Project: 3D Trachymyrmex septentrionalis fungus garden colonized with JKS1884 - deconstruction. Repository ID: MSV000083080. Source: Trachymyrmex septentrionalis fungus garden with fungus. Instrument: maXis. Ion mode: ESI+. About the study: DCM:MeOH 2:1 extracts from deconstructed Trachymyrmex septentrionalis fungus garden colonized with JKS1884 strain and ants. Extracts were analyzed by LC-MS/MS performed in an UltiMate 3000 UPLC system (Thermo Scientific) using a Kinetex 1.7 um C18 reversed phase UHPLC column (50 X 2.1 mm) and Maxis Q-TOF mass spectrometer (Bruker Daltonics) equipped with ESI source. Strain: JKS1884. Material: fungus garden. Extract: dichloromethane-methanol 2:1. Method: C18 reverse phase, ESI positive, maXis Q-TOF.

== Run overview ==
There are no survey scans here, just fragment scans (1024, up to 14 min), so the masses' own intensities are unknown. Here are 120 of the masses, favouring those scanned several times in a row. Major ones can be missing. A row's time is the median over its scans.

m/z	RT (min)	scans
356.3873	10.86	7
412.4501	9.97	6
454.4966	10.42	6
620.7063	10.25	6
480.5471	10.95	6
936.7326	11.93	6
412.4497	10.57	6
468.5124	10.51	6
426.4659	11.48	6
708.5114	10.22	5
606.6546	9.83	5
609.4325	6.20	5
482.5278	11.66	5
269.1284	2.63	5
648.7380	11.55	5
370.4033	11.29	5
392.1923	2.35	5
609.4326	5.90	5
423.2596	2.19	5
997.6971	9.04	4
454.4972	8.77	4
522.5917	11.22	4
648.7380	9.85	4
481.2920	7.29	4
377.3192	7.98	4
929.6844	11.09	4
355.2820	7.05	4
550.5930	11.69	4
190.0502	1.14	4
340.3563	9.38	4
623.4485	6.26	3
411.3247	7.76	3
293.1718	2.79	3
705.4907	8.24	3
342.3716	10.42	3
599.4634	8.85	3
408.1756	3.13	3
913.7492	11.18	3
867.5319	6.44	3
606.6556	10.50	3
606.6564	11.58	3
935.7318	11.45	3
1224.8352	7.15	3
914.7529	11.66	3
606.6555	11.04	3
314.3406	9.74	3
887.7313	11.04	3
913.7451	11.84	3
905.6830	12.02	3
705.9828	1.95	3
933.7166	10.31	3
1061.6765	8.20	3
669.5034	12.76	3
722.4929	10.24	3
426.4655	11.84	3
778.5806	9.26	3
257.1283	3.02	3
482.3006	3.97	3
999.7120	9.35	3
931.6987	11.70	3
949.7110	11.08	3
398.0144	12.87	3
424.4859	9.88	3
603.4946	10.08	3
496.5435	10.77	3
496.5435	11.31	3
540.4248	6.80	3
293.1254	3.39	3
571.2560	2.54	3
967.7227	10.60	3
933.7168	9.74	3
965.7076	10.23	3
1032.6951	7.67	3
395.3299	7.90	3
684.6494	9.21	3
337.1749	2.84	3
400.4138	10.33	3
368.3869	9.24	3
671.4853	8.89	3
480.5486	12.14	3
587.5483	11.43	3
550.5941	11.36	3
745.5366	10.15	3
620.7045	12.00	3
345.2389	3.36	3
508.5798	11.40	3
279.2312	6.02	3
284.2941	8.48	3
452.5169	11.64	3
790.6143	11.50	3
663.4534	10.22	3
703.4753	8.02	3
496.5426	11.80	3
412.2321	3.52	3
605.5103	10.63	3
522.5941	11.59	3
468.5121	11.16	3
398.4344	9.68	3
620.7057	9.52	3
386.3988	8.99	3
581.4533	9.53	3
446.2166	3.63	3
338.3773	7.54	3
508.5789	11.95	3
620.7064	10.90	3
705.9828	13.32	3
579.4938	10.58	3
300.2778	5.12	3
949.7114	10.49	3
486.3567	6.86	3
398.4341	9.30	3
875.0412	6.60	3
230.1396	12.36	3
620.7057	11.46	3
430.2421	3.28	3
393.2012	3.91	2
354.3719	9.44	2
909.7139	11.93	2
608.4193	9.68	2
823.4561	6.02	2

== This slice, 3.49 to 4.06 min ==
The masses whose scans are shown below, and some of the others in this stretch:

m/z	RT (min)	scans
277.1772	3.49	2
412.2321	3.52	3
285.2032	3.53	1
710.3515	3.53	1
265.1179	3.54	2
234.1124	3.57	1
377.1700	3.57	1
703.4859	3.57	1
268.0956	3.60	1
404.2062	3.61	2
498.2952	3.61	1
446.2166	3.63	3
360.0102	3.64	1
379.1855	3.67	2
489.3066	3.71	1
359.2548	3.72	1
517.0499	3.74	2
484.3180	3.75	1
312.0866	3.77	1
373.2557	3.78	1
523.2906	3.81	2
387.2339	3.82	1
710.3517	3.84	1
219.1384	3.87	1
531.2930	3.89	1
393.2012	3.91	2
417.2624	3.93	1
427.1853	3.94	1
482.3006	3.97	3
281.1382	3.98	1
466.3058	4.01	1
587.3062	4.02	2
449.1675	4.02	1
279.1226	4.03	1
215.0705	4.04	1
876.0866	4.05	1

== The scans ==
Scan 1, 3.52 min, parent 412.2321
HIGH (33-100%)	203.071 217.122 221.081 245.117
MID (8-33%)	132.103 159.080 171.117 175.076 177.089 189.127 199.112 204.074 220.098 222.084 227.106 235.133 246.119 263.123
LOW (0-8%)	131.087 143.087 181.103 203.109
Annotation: Composition C21H34NO7+; not identified further. Confidence 0.94.
Assigned peaks:
- m/z 235.133 C14H19O3+
- m/z 221.081 C12H13O4+
- m/z 220.098 C12H14NO3+
- m/z 217.122 C14H17O2+
- m/z 203.071 C12H11O3+
- m/z 199.112 C14H15O+
- m/z 189.127 C13H17O+
- m/z 175.076 C11H11O2+
- m/z 171.117 C13H15+
- m/z 159.080 C11H11O+

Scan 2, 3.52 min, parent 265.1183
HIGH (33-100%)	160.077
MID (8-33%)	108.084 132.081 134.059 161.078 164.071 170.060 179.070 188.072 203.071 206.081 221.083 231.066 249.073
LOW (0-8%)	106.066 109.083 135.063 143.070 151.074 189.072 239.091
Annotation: Tentative composition C13H17N2O4+. Confidence 0.51.
Assigned peaks:
- m/z 206.081 C11H12NO3+
- m/z 203.071 C12H11O3+
- m/z 188.072 C11H10NO2+
- m/z 179.070 C10H11O3+
- m/z 170.060 C11H8NO+
- m/z 164.071 C9H10NO2+
- m/z 160.077 C10H10NO+
- m/z 143.070 C7H11O3+
- m/z 132.081 C9H10N+

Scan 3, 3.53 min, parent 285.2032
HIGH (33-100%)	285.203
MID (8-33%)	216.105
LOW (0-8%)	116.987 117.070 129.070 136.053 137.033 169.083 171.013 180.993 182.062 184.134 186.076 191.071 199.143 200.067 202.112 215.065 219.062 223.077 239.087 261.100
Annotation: No confident match or formula.

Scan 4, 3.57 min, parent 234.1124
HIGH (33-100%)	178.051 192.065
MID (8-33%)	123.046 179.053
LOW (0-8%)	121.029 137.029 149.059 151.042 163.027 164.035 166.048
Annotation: Composition C13H16NO3+; not identified further. Confidence 0.99.
Assigned peaks:
- m/z 192.065 C10H10NO3+
- m/z 178.051 C9H8NO3+
- m/z 164.035 C8H6NO3+
- m/z 121.029 C7H5O2+

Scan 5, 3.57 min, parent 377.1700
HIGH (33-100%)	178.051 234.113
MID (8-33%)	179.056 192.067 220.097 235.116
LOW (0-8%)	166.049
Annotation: C19H25N2O6+; most likely C19H24N2O6 as [M+H]+. No structure assigned. Confidence 0.82.
Structure candidates for C19H24N2O6 [M+H]+, most likely first:
- CC(C)CC(C(=O)N1CCCC1C(=O)O)N1Cc2c(O)cc(O)cc2C1=O (in silico): 0.18
- none of these: 0.82
Assigned peaks:
- m/z 234.113 C13H16NO3+
- m/z 220.097 C12H14NO3+
- m/z 192.067 C10H10NO3+
- m/z 178.051 C9H8NO3+

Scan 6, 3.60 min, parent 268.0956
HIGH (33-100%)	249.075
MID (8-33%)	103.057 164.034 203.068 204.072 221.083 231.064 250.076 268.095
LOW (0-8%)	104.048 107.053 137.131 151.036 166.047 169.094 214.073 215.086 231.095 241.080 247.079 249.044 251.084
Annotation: Tentative composition C16H14NO3+. Possibly formed in the source. Some main peaks are unassigned, so the spectrum may be mixed.

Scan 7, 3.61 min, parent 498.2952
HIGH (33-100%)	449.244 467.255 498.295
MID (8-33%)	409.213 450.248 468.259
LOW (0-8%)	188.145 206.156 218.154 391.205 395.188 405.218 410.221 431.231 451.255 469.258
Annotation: Tentative composition C28H40N3O5+. Confidence 0.61.
Assigned peaks:
- m/z 498.295 precursor
- m/z 467.255 C27H35N2O5+
- m/z 449.244 C27H33N2O4+
- m/z 431.231 C27H31N2O3+
- m/z 409.213 C24H29N2O4+
- m/z 405.218 C25H29N2O3+
- m/z 218.154 C14H20NO+
- m/z 188.145 C13H18N+

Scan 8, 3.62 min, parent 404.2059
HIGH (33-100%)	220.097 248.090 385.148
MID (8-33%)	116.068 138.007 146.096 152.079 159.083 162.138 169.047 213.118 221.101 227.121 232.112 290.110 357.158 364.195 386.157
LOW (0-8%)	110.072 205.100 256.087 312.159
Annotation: Tentative composition C22H30NO6+. This scan alone may not settle the call.

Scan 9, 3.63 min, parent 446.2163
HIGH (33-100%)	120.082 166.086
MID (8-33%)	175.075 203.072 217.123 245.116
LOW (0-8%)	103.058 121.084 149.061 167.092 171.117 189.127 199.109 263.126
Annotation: Tentative composition C24H32NO7+. This scan alone may not settle the call.

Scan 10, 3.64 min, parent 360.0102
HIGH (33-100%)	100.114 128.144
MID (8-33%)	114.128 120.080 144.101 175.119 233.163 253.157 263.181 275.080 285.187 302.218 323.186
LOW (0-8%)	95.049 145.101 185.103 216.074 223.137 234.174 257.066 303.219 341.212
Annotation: Fragments with one fitting formula: 145.101 C11H13+, 128.144 C8H18N+, 120.080 C8H10N+, 114.128 C7H16N+.

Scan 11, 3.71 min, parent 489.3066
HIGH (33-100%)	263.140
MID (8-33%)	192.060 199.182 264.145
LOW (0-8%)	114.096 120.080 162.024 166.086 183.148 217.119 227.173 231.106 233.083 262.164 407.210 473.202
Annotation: C26H41N4O5+; most likely C26H40N4O5 as [M+H]+. No structure assigned. Confidence 0.79.
Structure candidates for C26H40N4O5 [M+H]+, most likely first:
- CCC(C)C(N)C(=O)NC(CC(C)C)C(=O)N1CCCC1C(=O)NC(Cc1ccccc1)C(=O)O (in silico): 0.04
- CC(C)CC(N)C(=O)NC(CC(C)C)C(=O)N1CCCC1C(=O)NC(Cc1ccccc1)C(=O)O (in silico): 0.03
- CCC(C)C(NC(=O)C(N)CC(C)C)C(=O)N1CCCC1C(=O)NC(Cc1ccccc1)C(=O)O (in silico): 0.03
- none of these: 0.90
Assigned peaks:
- m/z 263.140 C14H19N2O3+
- m/z 233.083 C14H9N4+
- m/z 217.119 C9H17N2O4+
- m/z 199.182 C11H23N2O+
- m/z 166.086 C9H12NO2+

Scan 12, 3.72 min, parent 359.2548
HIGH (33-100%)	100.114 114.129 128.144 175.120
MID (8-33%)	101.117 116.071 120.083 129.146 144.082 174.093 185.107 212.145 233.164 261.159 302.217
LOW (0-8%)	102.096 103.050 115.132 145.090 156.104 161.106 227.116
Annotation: Fragments with one fitting formula: 128.144 C8H18N+, 116.071 C5H10NO2+.

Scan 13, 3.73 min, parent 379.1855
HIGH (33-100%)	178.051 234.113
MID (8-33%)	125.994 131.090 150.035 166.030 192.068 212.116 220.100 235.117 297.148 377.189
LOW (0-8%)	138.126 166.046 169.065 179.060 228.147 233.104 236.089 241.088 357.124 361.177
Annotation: Tentative composition C19H27N2O6+. Confidence 0.57.
Assigned peaks:
- m/z 361.177 C19H25N2O5+
- m/z 234.113 C13H16NO3+
- m/z 192.068 C13H8N2+•
- m/z 179.060 C12H7N2+
- m/z 178.051 C9H8NO3+
- m/z 169.065 C12H9O+

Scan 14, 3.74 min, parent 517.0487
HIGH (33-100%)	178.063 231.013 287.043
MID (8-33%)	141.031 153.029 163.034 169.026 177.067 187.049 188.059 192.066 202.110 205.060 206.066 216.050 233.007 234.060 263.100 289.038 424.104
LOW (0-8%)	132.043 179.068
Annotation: C20H22ClN2O8S2+; most likely C20H21ClN2O8S2 as [M+H]+. No structure assigned. Confidence 0.80. Class: Phenols.
Structure candidates for C20H21ClN2O8S2 [M+H]+, most likely first:
- COc1ccc(C2SSC34CC5(O)C(Cl)C=CC(O)C5ON3C(=O)C2NC4=O)c(O)c1OC: 0.41
- COc1cc(C2SSC34CC5(O)C(Cl)C=CC(O)C5ON3C(=O)C2NC4=O)cc(O)c1OC: 0.07
- COc1cc(OC)c(O)c(C2SSC34CC5(O)C(Cl)C=CC(O)C5ON3C(=O)C2NC4=O)c1: 0.06
- none of these: 0.46
Assigned peaks:
- m/z 424.104 C19H21ClN2O7+•
- m/z 234.060 C8H12NO7+
- m/z 231.013 C8H7O8+
- m/z 216.050 C8H10NO6+
- m/z 206.066 C7H12NO6+
- m/z 205.060 C10H9N2O3+
- m/z 202.110 C12H14N2O+•
- m/z 192.066 C10H10NO3+
- m/z 188.059 C10H8N2O2+•
- m/z 187.049 C4H12ClN2O4+
- m/z 178.063 C7H13ClNO2+
- m/z 177.067 C8H14ClO2+
- m/z 169.026 C5H10ClO4+
- m/z 163.034 C7H12ClS+
- m/z 153.029 C6H5N2O3+
- m/z 141.031 C4H10ClO3+

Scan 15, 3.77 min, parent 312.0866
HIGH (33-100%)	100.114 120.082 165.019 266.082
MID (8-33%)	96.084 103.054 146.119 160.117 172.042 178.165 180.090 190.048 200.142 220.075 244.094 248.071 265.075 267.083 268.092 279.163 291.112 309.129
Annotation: C17H14NO5+; most likely C17H13NO5 as [M+H]+. No structure assigned.

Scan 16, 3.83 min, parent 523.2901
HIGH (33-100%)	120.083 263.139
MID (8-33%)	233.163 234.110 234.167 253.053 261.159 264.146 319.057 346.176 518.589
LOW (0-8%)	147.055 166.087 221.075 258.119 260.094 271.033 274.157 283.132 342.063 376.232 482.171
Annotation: C29H39N4O5+; most likely C29H38N4O5 as [M+H]+. No structure assigned. This scan alone may not settle the call. Confidence 0.92.
Structure candidates for C29H38N4O5 [M+H]+, most likely first:
- CCC(C)C(NC(=O)C(N)Cc1ccccc1)C(=O)N1CCCC1C(=O)NC(Cc1ccccc1)C(=O)O (in silico): 0.09
- CC(C)CC(NC(=O)C(N)Cc1ccccc1)C(=O)N1CCCC1C(=O)NC(Cc1ccccc1)C(=O)O (in silico): 0.08
- none of these: 0.83
Assigned peaks:
- m/z 346.176 C18H24N3O4+
- m/z 264.146 C14H20N2O3+•
- m/z 263.139 C14H19N2O3+
- m/z 261.159 C15H21N2O2+
- m/z 234.110 C11H14N4O2+•
- m/z 166.087 C9H12NO2+
- m/z 147.055 C8H7N2O+

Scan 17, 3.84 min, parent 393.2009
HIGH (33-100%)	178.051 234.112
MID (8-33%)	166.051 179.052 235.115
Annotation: Tentative composition C20H29N2O6+. Confidence 0.66.
Assigned peaks:
- m/z 234.112 C13H16NO3+
- m/z 178.051 C9H8NO3+
- m/z 166.051 C8H8NO3+

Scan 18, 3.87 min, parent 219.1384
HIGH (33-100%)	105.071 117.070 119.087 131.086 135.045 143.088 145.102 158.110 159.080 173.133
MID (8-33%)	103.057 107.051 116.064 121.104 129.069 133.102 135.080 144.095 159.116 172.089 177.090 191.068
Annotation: C14H19O2+; most likely C14H18O2 as [M+H]+. No structure assigned. Confidence 0.76.
Assigned peaks:
- m/z 173.133 C13H17+
- m/z 172.089 C12H12O+•
- m/z 159.080 C11H11O+
- m/z 158.110 C12H14+•
- m/z 145.102 C11H13+
- m/z 135.080 C9H11O+
- m/z 135.045 C8H7O2+
- m/z 133.102 C10H13+
- m/z 131.086 C10H11+
- m/z 117.070 C9H9+
- m/z 105.071 C8H9+

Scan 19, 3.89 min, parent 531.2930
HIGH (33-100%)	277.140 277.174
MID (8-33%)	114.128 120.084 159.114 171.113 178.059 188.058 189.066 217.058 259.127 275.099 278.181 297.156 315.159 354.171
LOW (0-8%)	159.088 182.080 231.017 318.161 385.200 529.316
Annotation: Composition C28H44NaO8+; not identified further. This scan alone may not settle the call. Some main peaks are unassigned, so the spectrum may be mixed.

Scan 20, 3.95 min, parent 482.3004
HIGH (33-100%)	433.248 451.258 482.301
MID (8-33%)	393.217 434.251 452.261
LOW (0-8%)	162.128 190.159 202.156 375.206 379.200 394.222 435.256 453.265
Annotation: Tentative composition C28H40N3O4+. Confidence 0.58.
Structure candidates for C28H39N3O4 [M+H]+, most likely first:
- Citrinadin B, CNC12CN3C(C)CCCC3CC1(O)C(C)(C)C1(C2)C(=O)Nc2c(C(=O)C3OC3(C)C)cccc21: 0.34
- none of these: 0.66
Assigned peaks:
- m/z 482.301 precursor
- m/z 451.258 C27H35N2O4+
- m/z 433.248 C27H33N2O3+
- m/z 393.217 C24H29N2O3+
- m/z 379.200 C23H27N2O3+
- m/z 202.156 C9H20N3O2+
- m/z 190.159 C13H20N+
- m/z 162.128 C11H16N+

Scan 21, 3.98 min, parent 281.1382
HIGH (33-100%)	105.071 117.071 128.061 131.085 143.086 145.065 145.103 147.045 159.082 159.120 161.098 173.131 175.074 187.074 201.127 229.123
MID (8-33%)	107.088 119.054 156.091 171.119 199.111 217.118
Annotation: Composition C15H21O5+; not identified further. This scan alone may not settle the call.

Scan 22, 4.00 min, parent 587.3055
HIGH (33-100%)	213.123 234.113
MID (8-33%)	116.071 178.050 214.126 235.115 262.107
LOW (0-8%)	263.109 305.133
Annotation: Tentative composition C30H43N4O8+. Another ion of the same compound would help confirm this. Confidence 0.86.
Assigned peaks:
- m/z 305.133 C24H17+
- m/z 262.107 C14H16NO4+
- m/z 234.113 C13H16NO3+
- m/z 213.123 C10H17N2O3+
- m/z 178.050 C9H8NO3+
- m/z 116.071 C5H10NO2+

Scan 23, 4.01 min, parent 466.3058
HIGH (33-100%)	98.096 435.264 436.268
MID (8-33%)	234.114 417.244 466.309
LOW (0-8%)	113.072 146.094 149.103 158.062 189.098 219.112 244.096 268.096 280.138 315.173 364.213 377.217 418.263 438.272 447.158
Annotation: C28H40N3O3+; most likely C28H39N3O3 as [M+H]+. No structure assigned. Confidence 0.74.
Structure candidates for C28H39N3O3 [M+H]+, most likely first:
- Deoxycitrinadin B, CNC12CN3C(C)CCCC3CC1C(C)(C)C1(C2)C(=O)Nc2c(C(=O)C3OC3(C)C)cccc21: 0.51
- CNC12CN3C(C)CC(O)CC3CC1(O)C(C)(C)C1(C2)C(=O)Nc2c(C#CC(C)C)cccc21: 0.04
- none of these: 0.45
Assigned peaks:
- m/z 466.309 precursor
- m/z 435.264 C27H35N2O3+
- m/z 268.096 C16H14NO3+
- m/z 244.096 C14H14NO3+
- m/z 234.114 C13H16NO3+
- m/z 146.094 C5H12N3O2+
- m/z 113.072 C5H9N2O+
- m/z 98.096 C6H12N+

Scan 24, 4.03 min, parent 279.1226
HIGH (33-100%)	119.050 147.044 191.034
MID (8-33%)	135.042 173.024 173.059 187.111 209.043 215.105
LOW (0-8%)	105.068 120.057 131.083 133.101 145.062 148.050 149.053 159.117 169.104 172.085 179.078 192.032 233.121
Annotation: C15H19O5+; most likely C15H18O5 as [M+H]+. No structure assigned. Confidence 0.93.
Assigned peaks:
- m/z 191.034 C10H7O4+
- m/z 159.117 C12H15+
- m/z 147.044 C9H7O2+
- m/z 133.101 C10H13+
- m/z 119.050 C8H7O+

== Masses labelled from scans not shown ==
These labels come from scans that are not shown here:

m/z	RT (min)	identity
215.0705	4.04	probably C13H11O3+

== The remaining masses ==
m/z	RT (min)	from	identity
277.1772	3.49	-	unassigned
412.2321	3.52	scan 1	C21H34NO7+
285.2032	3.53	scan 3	unassigned
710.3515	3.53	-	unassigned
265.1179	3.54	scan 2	tentatively C13H17N2O4+
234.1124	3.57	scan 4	C13H16NO3+
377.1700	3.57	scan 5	probably C19H24N2O6 [M+H]+
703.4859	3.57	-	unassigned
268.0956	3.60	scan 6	tentatively C16H14NO3+ (the spectrum may be mixed)
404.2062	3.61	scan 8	tentatively C22H30NO6+
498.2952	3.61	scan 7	tentatively C28H40N3O5+
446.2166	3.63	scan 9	tentatively C24H32NO7+
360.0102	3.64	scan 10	unassigned
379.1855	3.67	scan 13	tentatively C19H27N2O6+
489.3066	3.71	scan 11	probably C26H40N4O5 [M+H]+
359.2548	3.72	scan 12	unassigned
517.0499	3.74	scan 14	probably C20H21ClN2O8S2 [M+H]+
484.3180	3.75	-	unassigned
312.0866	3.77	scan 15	probably C17H13NO5 [M+H]+
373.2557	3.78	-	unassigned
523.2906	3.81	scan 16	probably C29H38N4O5 [M+H]+
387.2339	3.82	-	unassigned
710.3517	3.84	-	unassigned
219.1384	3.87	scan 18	probably C14H18O2 [M+H]+
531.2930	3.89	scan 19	probably C28H44NaO8+ (the spectrum may be mixed)
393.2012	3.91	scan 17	tentatively C20H29N2O6+
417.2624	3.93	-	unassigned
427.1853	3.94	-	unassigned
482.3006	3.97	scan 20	tentatively C28H40N3O4+
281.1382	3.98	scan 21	probably C15H21O5+
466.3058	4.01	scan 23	probably C28H39N3O3 [M+H]+
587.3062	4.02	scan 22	tentatively C30H43N4O8+
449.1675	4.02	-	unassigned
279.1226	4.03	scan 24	probably C15H18O5 [M+H]+
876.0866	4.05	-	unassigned